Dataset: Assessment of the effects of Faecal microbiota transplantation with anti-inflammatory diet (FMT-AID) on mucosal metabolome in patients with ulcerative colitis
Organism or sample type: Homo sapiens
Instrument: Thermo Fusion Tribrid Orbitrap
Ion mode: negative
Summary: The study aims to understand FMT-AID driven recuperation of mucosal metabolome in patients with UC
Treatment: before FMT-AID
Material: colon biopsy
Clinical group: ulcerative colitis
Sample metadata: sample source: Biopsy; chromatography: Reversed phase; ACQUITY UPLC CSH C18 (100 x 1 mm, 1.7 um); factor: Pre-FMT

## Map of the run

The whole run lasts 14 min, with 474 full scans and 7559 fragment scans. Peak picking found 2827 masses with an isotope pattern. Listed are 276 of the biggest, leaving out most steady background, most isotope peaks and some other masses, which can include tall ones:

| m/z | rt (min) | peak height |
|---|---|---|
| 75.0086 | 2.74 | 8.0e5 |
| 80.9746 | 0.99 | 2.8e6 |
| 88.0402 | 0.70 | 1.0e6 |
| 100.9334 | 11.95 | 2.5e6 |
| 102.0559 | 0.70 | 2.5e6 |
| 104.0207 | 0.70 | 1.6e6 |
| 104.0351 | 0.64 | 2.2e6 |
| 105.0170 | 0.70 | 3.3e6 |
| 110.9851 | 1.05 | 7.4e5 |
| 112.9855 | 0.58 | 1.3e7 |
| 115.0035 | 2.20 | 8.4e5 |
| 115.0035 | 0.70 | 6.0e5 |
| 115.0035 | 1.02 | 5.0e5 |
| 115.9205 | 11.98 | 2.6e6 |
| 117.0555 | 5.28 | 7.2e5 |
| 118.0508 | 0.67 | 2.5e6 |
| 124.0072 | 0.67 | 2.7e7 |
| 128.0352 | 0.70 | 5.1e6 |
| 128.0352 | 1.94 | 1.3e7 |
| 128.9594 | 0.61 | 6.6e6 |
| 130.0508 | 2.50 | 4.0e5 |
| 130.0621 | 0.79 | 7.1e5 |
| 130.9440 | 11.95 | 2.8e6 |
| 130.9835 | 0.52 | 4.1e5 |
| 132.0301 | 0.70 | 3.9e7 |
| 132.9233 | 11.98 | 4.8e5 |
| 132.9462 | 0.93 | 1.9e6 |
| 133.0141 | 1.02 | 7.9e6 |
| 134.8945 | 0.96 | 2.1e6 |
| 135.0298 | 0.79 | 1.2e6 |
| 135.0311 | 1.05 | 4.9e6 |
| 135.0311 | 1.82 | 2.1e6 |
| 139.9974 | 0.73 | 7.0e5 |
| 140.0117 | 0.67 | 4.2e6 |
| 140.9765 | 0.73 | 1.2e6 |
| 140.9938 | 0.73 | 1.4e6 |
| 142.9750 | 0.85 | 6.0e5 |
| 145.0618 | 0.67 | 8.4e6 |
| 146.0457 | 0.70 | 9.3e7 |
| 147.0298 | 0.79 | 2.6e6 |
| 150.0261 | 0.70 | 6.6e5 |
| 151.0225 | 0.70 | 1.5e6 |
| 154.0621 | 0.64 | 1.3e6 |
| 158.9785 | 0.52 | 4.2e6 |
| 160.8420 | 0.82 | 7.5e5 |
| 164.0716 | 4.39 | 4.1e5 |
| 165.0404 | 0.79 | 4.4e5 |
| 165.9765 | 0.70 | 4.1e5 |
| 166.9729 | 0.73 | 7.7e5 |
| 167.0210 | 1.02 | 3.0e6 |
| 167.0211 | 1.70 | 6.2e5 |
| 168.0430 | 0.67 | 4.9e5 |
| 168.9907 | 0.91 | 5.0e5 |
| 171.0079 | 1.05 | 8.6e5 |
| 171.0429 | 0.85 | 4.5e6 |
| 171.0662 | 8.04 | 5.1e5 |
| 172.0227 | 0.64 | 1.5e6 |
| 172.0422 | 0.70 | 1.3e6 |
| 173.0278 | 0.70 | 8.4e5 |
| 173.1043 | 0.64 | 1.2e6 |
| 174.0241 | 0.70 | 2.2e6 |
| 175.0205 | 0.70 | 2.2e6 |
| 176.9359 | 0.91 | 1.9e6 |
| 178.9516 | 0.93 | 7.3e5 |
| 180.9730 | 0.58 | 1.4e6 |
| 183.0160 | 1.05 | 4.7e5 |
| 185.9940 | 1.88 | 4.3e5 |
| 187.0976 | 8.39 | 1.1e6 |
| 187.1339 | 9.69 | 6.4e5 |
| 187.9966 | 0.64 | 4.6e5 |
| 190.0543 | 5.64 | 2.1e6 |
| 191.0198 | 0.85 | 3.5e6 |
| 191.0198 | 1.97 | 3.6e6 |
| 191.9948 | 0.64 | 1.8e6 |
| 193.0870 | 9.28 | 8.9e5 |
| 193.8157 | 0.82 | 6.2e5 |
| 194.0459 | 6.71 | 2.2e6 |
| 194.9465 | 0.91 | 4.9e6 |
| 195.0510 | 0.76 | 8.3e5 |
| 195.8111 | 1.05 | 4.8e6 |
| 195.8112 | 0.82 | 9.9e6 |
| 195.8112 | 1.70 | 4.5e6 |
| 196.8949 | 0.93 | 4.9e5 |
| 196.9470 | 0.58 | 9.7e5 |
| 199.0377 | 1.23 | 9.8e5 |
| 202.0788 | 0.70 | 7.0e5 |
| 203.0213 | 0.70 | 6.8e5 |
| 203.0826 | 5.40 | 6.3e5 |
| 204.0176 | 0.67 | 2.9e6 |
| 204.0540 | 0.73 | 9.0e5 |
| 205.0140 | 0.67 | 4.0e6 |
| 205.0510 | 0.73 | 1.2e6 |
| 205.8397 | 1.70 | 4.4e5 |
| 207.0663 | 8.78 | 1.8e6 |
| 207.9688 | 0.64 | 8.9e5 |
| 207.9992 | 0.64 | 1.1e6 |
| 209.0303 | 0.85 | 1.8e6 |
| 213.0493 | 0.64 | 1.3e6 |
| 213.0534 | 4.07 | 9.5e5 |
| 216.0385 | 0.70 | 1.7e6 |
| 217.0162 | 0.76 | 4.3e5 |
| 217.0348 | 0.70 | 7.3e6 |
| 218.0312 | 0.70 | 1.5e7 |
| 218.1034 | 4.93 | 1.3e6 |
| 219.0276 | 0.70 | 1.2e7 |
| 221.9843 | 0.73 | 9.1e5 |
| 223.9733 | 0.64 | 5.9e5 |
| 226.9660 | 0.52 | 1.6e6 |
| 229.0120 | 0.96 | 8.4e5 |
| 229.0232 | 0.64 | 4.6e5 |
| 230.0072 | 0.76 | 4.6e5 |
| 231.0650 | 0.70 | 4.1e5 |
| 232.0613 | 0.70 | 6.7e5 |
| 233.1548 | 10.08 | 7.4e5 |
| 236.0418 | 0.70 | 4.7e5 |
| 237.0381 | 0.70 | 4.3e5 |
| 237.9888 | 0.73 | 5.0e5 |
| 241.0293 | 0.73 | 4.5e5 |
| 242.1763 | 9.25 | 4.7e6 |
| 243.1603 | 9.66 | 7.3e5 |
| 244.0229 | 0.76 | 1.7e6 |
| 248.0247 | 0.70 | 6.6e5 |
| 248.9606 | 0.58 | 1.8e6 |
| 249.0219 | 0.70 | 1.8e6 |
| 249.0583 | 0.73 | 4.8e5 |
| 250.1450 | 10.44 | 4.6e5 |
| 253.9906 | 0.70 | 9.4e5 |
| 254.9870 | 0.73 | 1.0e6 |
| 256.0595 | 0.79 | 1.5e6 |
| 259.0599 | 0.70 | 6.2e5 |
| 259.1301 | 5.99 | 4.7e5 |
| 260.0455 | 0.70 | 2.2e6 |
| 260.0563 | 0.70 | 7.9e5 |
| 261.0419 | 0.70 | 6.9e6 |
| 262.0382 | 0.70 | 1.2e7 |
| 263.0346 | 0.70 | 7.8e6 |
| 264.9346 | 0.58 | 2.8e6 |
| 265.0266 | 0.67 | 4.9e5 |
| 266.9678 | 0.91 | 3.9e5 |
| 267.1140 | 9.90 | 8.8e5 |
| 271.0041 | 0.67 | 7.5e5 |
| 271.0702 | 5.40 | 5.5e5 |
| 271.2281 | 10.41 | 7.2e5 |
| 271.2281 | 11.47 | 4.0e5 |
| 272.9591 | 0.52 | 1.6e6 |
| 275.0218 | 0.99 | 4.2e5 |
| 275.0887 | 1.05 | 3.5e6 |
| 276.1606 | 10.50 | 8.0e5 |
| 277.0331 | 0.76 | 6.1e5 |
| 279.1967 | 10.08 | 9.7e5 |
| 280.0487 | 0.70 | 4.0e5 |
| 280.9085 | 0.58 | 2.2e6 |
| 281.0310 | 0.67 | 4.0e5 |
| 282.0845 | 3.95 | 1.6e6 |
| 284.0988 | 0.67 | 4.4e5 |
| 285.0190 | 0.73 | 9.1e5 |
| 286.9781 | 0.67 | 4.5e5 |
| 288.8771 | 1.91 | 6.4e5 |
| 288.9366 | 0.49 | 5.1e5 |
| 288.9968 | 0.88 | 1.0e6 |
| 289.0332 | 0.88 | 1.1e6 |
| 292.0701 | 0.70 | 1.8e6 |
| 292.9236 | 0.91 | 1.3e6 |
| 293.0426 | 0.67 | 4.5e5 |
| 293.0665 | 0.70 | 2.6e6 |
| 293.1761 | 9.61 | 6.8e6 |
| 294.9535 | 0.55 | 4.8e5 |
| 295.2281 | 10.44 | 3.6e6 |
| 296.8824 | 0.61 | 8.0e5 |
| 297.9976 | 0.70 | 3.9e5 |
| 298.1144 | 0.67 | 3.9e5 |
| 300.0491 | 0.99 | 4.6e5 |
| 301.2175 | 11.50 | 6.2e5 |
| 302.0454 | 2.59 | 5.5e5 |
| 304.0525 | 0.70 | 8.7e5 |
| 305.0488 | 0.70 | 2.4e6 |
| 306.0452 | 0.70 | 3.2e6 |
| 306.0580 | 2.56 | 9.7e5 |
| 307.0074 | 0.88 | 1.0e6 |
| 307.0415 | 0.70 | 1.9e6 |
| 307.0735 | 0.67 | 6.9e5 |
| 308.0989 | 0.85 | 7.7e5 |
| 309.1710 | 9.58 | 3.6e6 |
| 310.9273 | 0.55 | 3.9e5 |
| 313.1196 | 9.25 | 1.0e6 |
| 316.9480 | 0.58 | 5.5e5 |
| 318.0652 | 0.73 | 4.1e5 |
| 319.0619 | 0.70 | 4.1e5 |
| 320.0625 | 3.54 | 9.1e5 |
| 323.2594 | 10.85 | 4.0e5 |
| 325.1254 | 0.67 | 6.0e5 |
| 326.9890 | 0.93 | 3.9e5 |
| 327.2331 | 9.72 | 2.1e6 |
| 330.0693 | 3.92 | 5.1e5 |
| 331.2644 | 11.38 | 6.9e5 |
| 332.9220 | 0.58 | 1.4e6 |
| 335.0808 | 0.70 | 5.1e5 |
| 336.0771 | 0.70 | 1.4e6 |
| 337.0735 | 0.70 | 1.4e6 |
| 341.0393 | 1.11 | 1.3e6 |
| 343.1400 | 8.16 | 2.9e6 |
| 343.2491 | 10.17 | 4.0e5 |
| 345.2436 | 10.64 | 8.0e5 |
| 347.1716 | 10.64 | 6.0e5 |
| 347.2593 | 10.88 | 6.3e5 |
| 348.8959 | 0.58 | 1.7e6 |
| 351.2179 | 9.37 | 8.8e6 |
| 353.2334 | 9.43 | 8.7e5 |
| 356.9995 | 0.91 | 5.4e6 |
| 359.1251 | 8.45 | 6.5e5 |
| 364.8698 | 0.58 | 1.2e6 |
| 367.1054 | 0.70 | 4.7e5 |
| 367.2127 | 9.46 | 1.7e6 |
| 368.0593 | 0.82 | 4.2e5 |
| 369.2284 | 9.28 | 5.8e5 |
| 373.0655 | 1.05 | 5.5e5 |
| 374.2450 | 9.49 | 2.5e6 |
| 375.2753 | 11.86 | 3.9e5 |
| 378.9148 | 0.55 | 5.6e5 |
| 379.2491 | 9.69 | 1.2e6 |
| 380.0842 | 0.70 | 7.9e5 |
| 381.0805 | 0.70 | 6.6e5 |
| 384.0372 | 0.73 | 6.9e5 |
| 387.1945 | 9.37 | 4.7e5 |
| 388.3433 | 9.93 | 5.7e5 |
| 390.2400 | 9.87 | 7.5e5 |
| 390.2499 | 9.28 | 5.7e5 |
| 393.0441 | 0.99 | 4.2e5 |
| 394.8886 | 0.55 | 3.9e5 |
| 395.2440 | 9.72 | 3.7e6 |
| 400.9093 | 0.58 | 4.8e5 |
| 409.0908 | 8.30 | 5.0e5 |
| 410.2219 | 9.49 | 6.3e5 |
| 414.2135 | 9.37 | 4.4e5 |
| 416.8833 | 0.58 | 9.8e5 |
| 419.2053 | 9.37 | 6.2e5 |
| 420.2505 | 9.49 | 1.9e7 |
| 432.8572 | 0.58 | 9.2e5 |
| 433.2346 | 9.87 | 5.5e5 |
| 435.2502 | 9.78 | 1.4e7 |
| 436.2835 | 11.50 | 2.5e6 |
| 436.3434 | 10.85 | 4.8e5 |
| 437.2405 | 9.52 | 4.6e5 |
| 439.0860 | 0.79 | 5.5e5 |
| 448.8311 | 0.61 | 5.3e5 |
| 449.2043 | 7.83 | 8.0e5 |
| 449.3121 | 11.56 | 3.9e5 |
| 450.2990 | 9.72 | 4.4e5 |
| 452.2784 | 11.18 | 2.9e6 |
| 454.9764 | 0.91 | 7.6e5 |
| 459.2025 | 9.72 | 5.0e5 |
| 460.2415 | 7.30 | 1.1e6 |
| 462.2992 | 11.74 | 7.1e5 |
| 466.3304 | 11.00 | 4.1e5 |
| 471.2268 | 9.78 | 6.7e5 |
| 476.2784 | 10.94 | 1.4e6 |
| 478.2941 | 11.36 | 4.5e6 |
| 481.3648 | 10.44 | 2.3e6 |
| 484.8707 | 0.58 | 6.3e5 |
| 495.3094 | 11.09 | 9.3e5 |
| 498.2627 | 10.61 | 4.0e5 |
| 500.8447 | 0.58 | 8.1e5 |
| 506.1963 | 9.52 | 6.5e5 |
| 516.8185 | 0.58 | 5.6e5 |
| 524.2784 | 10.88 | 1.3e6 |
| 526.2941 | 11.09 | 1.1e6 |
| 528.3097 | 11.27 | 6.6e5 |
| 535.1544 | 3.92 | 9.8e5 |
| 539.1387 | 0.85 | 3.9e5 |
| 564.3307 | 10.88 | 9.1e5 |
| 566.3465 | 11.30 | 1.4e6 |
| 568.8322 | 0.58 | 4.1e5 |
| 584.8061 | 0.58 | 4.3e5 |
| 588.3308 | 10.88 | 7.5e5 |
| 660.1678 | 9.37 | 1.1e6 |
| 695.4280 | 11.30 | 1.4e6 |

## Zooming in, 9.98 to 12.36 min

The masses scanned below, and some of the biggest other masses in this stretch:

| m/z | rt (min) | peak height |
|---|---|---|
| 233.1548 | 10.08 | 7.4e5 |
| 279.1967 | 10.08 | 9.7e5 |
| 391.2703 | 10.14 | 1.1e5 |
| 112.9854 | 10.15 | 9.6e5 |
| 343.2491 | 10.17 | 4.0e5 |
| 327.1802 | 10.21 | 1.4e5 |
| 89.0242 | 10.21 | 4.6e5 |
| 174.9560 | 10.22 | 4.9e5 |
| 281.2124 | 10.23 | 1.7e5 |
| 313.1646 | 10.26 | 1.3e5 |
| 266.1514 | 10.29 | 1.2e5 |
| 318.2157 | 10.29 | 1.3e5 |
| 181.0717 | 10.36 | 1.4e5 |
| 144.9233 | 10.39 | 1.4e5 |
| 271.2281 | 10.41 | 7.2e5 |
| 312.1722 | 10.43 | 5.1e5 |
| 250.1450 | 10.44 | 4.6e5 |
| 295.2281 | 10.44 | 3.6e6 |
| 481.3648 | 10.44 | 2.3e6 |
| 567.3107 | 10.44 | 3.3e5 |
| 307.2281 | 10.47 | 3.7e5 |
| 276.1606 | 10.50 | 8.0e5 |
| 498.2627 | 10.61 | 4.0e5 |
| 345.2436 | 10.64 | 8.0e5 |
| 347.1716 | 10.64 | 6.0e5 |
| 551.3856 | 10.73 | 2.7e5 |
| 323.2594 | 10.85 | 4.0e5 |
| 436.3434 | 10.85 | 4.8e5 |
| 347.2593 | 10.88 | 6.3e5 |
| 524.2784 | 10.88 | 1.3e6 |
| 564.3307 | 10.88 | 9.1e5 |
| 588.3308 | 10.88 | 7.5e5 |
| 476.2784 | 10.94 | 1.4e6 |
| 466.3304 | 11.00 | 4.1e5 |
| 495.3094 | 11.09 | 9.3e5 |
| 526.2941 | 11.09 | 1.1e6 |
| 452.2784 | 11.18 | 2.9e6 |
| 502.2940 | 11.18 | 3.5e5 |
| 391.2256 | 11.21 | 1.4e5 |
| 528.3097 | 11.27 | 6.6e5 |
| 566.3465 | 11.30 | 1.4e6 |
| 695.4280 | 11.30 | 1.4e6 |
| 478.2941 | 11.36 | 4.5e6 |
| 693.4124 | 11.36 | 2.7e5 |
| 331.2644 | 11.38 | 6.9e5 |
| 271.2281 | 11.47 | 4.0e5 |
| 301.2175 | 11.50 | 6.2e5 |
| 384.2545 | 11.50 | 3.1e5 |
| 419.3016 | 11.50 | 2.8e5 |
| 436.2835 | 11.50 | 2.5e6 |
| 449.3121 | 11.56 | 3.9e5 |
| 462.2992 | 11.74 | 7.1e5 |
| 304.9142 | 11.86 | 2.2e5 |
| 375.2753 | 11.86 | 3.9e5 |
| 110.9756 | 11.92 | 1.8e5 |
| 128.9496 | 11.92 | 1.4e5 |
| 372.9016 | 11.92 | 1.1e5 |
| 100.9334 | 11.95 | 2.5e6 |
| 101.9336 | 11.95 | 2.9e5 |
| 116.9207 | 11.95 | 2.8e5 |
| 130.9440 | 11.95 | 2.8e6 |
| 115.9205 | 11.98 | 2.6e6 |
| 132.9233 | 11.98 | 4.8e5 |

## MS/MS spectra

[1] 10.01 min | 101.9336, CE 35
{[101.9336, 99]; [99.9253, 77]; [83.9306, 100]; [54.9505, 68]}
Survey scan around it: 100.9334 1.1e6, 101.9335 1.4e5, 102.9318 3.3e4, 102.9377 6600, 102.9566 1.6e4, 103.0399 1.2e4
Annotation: Likely inorganic or metal-containing ion. A better scan would help confirm this.

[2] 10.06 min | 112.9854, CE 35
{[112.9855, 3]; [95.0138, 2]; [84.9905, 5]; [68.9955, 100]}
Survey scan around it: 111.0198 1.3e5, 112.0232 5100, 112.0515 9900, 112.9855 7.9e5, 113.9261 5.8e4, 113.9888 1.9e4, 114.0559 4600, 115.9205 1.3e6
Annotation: Tentatively Trifluoroacetic acid, O=C(O)C(F)(F)F (C2HF3O2, [M-H]-).
Structure candidates for C2HF3O2 [M-H]-, most likely first:
- Trifluoroacetic acid, O=C(O)C(F)(F)F, p=0.51
- none of these, p=0.49
Peaks:
- 68.9955 = CF3- (CO2 lost)
- 84.9905 = CF3O- (CO lost)
- 112.9855 = C2F3O2- precursor

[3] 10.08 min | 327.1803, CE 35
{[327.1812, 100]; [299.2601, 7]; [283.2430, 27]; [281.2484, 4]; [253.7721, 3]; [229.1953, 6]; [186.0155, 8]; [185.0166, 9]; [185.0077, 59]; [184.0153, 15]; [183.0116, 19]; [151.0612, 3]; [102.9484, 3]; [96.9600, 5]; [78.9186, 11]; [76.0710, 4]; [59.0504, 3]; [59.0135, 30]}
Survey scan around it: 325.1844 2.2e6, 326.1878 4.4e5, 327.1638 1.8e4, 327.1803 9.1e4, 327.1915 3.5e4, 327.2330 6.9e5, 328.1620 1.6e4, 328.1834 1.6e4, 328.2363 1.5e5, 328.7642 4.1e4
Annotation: Best ion formula, uncertain: C18H29O3S-. The selected precursor is its M+2 isotope peak. The spectrum may be mixed.

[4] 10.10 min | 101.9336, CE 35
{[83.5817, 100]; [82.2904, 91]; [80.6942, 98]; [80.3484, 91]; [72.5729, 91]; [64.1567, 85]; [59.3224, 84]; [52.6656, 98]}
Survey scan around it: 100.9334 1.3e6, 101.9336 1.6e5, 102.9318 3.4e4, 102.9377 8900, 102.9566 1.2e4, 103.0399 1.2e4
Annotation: Likely inorganic or metal-containing ion. A better scan would help confirm this.

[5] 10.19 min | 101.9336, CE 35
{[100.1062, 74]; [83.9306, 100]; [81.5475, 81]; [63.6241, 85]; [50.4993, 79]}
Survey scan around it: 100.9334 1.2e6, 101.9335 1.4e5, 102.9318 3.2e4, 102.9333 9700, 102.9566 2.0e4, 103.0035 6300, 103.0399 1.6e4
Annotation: Likely inorganic or metal-containing ion. A better scan would help confirm this.

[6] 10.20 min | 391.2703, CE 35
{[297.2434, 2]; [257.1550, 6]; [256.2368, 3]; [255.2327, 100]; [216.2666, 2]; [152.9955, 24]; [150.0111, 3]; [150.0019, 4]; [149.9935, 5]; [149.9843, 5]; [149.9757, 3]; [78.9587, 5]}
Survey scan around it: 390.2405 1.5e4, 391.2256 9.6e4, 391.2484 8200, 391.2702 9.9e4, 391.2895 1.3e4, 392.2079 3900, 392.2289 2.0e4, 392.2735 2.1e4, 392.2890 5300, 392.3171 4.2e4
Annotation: Best ion formula, uncertain: C20H39O7-. The spectrum may be mixed.
Peaks:
- 255.2327 = C16H31O2- (C4H8O5 lost)

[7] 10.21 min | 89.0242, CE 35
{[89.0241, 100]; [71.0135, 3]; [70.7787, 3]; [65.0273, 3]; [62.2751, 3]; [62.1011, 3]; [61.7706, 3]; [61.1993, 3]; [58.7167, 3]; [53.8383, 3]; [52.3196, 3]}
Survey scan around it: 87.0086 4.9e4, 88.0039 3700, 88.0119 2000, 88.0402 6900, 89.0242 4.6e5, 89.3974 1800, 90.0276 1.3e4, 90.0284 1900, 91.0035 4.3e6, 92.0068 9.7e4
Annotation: Composition C3H5O3-; not identified further. A better scan would help confirm this.

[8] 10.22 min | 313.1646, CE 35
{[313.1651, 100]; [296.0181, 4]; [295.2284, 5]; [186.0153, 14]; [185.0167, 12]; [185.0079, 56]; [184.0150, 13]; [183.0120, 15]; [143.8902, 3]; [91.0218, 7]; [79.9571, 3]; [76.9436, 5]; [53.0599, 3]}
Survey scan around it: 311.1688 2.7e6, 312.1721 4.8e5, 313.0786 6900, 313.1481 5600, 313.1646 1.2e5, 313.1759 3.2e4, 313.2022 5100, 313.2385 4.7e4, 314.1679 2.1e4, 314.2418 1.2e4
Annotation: Best ion formula, uncertain: C17H27O3S-. The selected precursor is its M+2 isotope peak.

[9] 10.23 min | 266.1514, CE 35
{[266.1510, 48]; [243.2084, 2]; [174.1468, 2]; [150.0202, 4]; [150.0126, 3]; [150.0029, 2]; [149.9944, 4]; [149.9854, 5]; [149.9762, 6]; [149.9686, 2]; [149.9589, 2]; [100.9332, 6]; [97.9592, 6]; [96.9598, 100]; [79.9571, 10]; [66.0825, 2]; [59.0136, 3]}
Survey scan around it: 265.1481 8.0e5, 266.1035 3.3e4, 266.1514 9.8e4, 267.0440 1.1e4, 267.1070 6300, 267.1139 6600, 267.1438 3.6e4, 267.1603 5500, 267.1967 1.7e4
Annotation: Ion C12H25O4S-, likely [M-H]- of C12H26O4S; structure open. Class: Organic sulfuric acids and derivatives. The selected precursor is its M+1 isotope peak.

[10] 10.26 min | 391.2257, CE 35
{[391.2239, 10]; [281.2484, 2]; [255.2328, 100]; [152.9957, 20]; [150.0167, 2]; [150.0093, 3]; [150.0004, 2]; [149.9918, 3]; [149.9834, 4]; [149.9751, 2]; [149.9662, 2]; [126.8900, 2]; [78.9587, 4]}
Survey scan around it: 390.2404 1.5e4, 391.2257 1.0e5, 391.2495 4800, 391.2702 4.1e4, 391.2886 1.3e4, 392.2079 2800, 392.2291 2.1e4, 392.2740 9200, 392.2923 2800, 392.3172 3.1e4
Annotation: [M-H]- of C19H37O6P; a weak lead is CPA(16:0/0:0), CCCCCCCCCCCCCCCC(=O)OCC1COP(=O)(O)O1 or something close to it. Class: Glycerophospholipids.
Peaks:
- 152.9957 = C3H6O5P-
- 255.2328 = C16H31O2- (C3H5O4P lost)
- 391.2239 = C19H36O6P- precursor

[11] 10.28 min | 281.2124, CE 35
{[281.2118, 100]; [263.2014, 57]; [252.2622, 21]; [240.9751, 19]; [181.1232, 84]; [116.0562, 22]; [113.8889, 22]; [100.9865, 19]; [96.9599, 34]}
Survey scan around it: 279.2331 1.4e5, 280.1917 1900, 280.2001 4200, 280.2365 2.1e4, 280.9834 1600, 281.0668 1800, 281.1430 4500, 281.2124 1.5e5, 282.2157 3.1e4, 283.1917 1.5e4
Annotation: A weak lead: FA 17:2;O, C17H30O3, [M-H]-. A better scan would help confirm this.
Peaks:
- 181.1232 = C11H17O2- (C6H12O lost)
- 263.2014 = C17H27O2- (H2O lost)
- 281.2118 = C17H29O3- precursor

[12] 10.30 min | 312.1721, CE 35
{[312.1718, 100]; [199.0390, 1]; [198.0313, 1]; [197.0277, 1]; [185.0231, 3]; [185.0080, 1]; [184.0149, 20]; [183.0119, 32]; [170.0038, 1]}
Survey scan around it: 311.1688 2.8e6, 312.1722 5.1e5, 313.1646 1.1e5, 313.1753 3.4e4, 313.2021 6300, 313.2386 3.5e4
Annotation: Ion C17H27O3S-, likely [M-H]- of C17H28O3S; structure open. Class: Benzene and substituted derivatives. The selected precursor is its M+1 isotope peak.

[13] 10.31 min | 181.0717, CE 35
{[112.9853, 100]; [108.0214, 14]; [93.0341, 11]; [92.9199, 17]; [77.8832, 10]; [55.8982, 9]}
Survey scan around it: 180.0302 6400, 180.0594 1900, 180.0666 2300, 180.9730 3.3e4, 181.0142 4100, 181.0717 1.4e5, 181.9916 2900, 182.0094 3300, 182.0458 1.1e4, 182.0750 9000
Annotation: Best ion formula, uncertain: C6H13O6-. A better scan would help confirm this. Some main peaks are unassigned, so the spectrum may be mixed.

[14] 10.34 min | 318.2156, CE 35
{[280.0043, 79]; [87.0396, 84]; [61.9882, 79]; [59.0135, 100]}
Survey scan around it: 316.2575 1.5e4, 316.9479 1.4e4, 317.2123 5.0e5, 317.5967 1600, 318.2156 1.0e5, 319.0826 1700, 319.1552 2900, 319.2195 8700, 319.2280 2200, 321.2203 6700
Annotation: Composition C20H29O3-; not identified further. The selected precursor is its M+1 isotope peak.

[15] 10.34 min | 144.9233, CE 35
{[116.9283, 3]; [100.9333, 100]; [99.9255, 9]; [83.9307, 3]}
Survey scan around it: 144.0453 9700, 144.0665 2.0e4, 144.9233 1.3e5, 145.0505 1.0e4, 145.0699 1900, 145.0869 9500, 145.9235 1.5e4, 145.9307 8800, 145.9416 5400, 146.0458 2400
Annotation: Likely inorganic or metal-containing ion.

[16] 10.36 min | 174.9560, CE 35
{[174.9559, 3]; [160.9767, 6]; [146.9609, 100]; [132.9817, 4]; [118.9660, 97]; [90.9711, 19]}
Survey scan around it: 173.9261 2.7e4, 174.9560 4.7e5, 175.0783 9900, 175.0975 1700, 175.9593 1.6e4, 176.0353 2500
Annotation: Reads as calcium adduct ion (CaC3H3O6-).

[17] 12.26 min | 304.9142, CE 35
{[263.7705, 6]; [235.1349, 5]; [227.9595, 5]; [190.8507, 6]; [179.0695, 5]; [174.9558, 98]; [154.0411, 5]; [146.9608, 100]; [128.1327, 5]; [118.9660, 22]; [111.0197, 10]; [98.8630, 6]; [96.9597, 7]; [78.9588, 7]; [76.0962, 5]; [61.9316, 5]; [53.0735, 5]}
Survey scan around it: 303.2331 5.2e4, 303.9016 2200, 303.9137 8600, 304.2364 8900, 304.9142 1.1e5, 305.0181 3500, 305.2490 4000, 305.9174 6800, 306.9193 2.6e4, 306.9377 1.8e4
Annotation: Likely inorganic or metal-containing ion.

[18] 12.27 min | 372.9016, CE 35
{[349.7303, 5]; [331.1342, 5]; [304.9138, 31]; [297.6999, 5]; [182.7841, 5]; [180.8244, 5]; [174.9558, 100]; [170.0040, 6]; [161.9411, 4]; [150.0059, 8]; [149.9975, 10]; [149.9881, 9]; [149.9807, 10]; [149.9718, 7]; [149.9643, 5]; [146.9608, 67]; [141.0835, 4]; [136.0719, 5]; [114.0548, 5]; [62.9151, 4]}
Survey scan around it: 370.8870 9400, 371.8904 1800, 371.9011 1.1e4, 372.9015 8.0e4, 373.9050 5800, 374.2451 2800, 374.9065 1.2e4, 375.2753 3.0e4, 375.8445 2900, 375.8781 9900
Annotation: Likely inorganic or metal-containing ion.

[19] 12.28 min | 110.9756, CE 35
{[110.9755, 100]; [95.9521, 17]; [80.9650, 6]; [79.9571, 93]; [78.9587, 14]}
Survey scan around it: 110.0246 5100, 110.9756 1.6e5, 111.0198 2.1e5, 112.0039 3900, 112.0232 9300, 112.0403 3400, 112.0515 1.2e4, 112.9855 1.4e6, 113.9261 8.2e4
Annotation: Reads as magnesium adduct ion (MgC3H3OS-). The spectrum may be mixed.

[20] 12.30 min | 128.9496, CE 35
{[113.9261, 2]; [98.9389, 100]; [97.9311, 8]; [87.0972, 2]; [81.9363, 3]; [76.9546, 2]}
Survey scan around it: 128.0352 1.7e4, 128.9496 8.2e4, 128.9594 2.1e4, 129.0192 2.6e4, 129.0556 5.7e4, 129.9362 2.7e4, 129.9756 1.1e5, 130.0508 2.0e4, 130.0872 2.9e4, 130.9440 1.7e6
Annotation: Likely inorganic or metal-containing ion. The spectrum may be mixed.

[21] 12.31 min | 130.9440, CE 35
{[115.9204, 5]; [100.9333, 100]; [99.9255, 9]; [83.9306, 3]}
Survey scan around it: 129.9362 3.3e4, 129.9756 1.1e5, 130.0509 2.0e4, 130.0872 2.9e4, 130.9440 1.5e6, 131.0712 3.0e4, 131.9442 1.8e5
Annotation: Likely inorganic or metal-containing ion.

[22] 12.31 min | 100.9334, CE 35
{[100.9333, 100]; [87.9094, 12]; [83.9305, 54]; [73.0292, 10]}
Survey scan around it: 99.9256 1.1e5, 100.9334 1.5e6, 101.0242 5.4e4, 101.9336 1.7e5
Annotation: Likely inorganic or metal-containing ion. A better scan would help confirm this.

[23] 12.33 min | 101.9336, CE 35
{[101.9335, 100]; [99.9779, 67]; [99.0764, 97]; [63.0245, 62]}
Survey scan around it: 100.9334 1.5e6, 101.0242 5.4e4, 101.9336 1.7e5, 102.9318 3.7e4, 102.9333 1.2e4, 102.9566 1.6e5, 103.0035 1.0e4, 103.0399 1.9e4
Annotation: Likely inorganic or metal-containing ion. A better scan would help confirm this.

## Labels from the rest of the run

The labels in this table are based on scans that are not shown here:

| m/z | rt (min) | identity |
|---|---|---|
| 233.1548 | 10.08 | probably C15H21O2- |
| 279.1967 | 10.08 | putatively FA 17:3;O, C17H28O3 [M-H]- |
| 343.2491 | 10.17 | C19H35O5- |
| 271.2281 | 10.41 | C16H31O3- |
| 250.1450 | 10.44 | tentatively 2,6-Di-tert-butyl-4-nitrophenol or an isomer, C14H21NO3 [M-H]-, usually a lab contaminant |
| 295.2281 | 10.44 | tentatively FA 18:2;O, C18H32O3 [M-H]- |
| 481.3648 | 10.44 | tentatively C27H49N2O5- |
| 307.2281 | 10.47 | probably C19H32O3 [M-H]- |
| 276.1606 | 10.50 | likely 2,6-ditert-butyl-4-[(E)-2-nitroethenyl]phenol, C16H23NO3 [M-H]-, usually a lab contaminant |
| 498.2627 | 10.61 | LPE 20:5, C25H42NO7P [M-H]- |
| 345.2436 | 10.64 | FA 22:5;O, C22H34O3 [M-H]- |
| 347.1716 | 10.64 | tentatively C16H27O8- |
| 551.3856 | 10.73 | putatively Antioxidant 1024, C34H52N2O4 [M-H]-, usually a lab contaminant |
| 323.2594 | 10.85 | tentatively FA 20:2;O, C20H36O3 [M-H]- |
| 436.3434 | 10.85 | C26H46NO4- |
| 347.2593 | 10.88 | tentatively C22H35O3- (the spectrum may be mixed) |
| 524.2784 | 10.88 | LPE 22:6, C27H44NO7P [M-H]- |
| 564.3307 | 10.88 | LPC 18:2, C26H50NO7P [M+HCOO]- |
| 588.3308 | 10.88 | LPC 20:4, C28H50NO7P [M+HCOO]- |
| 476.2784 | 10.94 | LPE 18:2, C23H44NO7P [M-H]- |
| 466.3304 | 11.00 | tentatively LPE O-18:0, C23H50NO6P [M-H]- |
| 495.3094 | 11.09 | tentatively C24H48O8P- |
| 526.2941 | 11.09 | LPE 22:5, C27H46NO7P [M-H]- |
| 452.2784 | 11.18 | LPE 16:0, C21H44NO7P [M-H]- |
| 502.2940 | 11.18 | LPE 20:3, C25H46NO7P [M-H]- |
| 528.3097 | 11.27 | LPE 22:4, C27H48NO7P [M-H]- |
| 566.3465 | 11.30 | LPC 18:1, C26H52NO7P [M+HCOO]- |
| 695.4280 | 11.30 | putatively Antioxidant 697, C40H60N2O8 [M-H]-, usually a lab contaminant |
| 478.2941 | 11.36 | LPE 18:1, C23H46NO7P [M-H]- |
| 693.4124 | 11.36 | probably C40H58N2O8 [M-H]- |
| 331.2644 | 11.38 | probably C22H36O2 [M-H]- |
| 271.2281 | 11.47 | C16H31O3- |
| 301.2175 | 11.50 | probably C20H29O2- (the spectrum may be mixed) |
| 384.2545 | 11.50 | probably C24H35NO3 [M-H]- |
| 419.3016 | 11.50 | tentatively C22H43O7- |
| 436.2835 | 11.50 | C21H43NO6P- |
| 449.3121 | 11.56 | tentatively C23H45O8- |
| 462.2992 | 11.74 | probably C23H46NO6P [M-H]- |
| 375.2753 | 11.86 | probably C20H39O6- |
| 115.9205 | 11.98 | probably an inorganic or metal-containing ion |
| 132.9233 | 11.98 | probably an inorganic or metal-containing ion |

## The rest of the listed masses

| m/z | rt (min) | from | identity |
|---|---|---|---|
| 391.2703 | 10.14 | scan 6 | tentatively C20H39O7- (the spectrum may be mixed) |
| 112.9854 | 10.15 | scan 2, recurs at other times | tentatively Trifluoroacetic acid, C2HF3O2 [M-H]-, usually a lab contaminant (perhaps background, or a peak's tail) |
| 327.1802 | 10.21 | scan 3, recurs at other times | perhaps an isotope peak of C18H29O3S- (perhaps background, or a peak's tail) |
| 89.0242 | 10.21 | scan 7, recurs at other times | probably C3H5O3- (perhaps background, or a peak's tail) |
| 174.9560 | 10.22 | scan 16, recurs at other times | probably a calcium adduct ion (perhaps background, or a peak's tail) |
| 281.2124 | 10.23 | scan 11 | tentatively FA 17:2;O, C17H30O3 [M-H]- |
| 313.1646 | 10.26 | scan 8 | perhaps an isotope peak of C17H27O3S- |
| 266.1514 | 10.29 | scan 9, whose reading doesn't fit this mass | unknown |
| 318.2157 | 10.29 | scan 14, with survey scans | probably an isotope peak of 317.2123 |
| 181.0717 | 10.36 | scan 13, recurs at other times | tentatively C6H13O6- (the spectrum may be mixed) (perhaps background, or a peak's tail) |
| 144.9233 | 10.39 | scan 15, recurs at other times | probably an inorganic or metal-containing ion (perhaps background, or a peak's tail) |
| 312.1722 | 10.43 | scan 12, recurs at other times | perhaps an isotope peak of C17H27O3S- (perhaps background, or a peak's tail) |
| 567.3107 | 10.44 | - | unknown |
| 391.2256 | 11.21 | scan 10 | tentatively CPA(16:0/0:0) or an isomer, C19H37O6P [M-H]- |
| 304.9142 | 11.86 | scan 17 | probably an inorganic or metal-containing ion |
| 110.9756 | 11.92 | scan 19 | probably a magnesium adduct ion |
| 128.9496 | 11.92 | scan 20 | probably an inorganic or metal-containing ion |
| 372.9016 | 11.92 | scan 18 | probably an inorganic or metal-containing ion |
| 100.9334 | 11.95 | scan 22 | probably an inorganic or metal-containing ion |
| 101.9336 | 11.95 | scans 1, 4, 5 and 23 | probably an inorganic or metal-containing ion |
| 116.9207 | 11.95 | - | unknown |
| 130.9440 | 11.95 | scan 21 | probably an inorganic or metal-containing ion |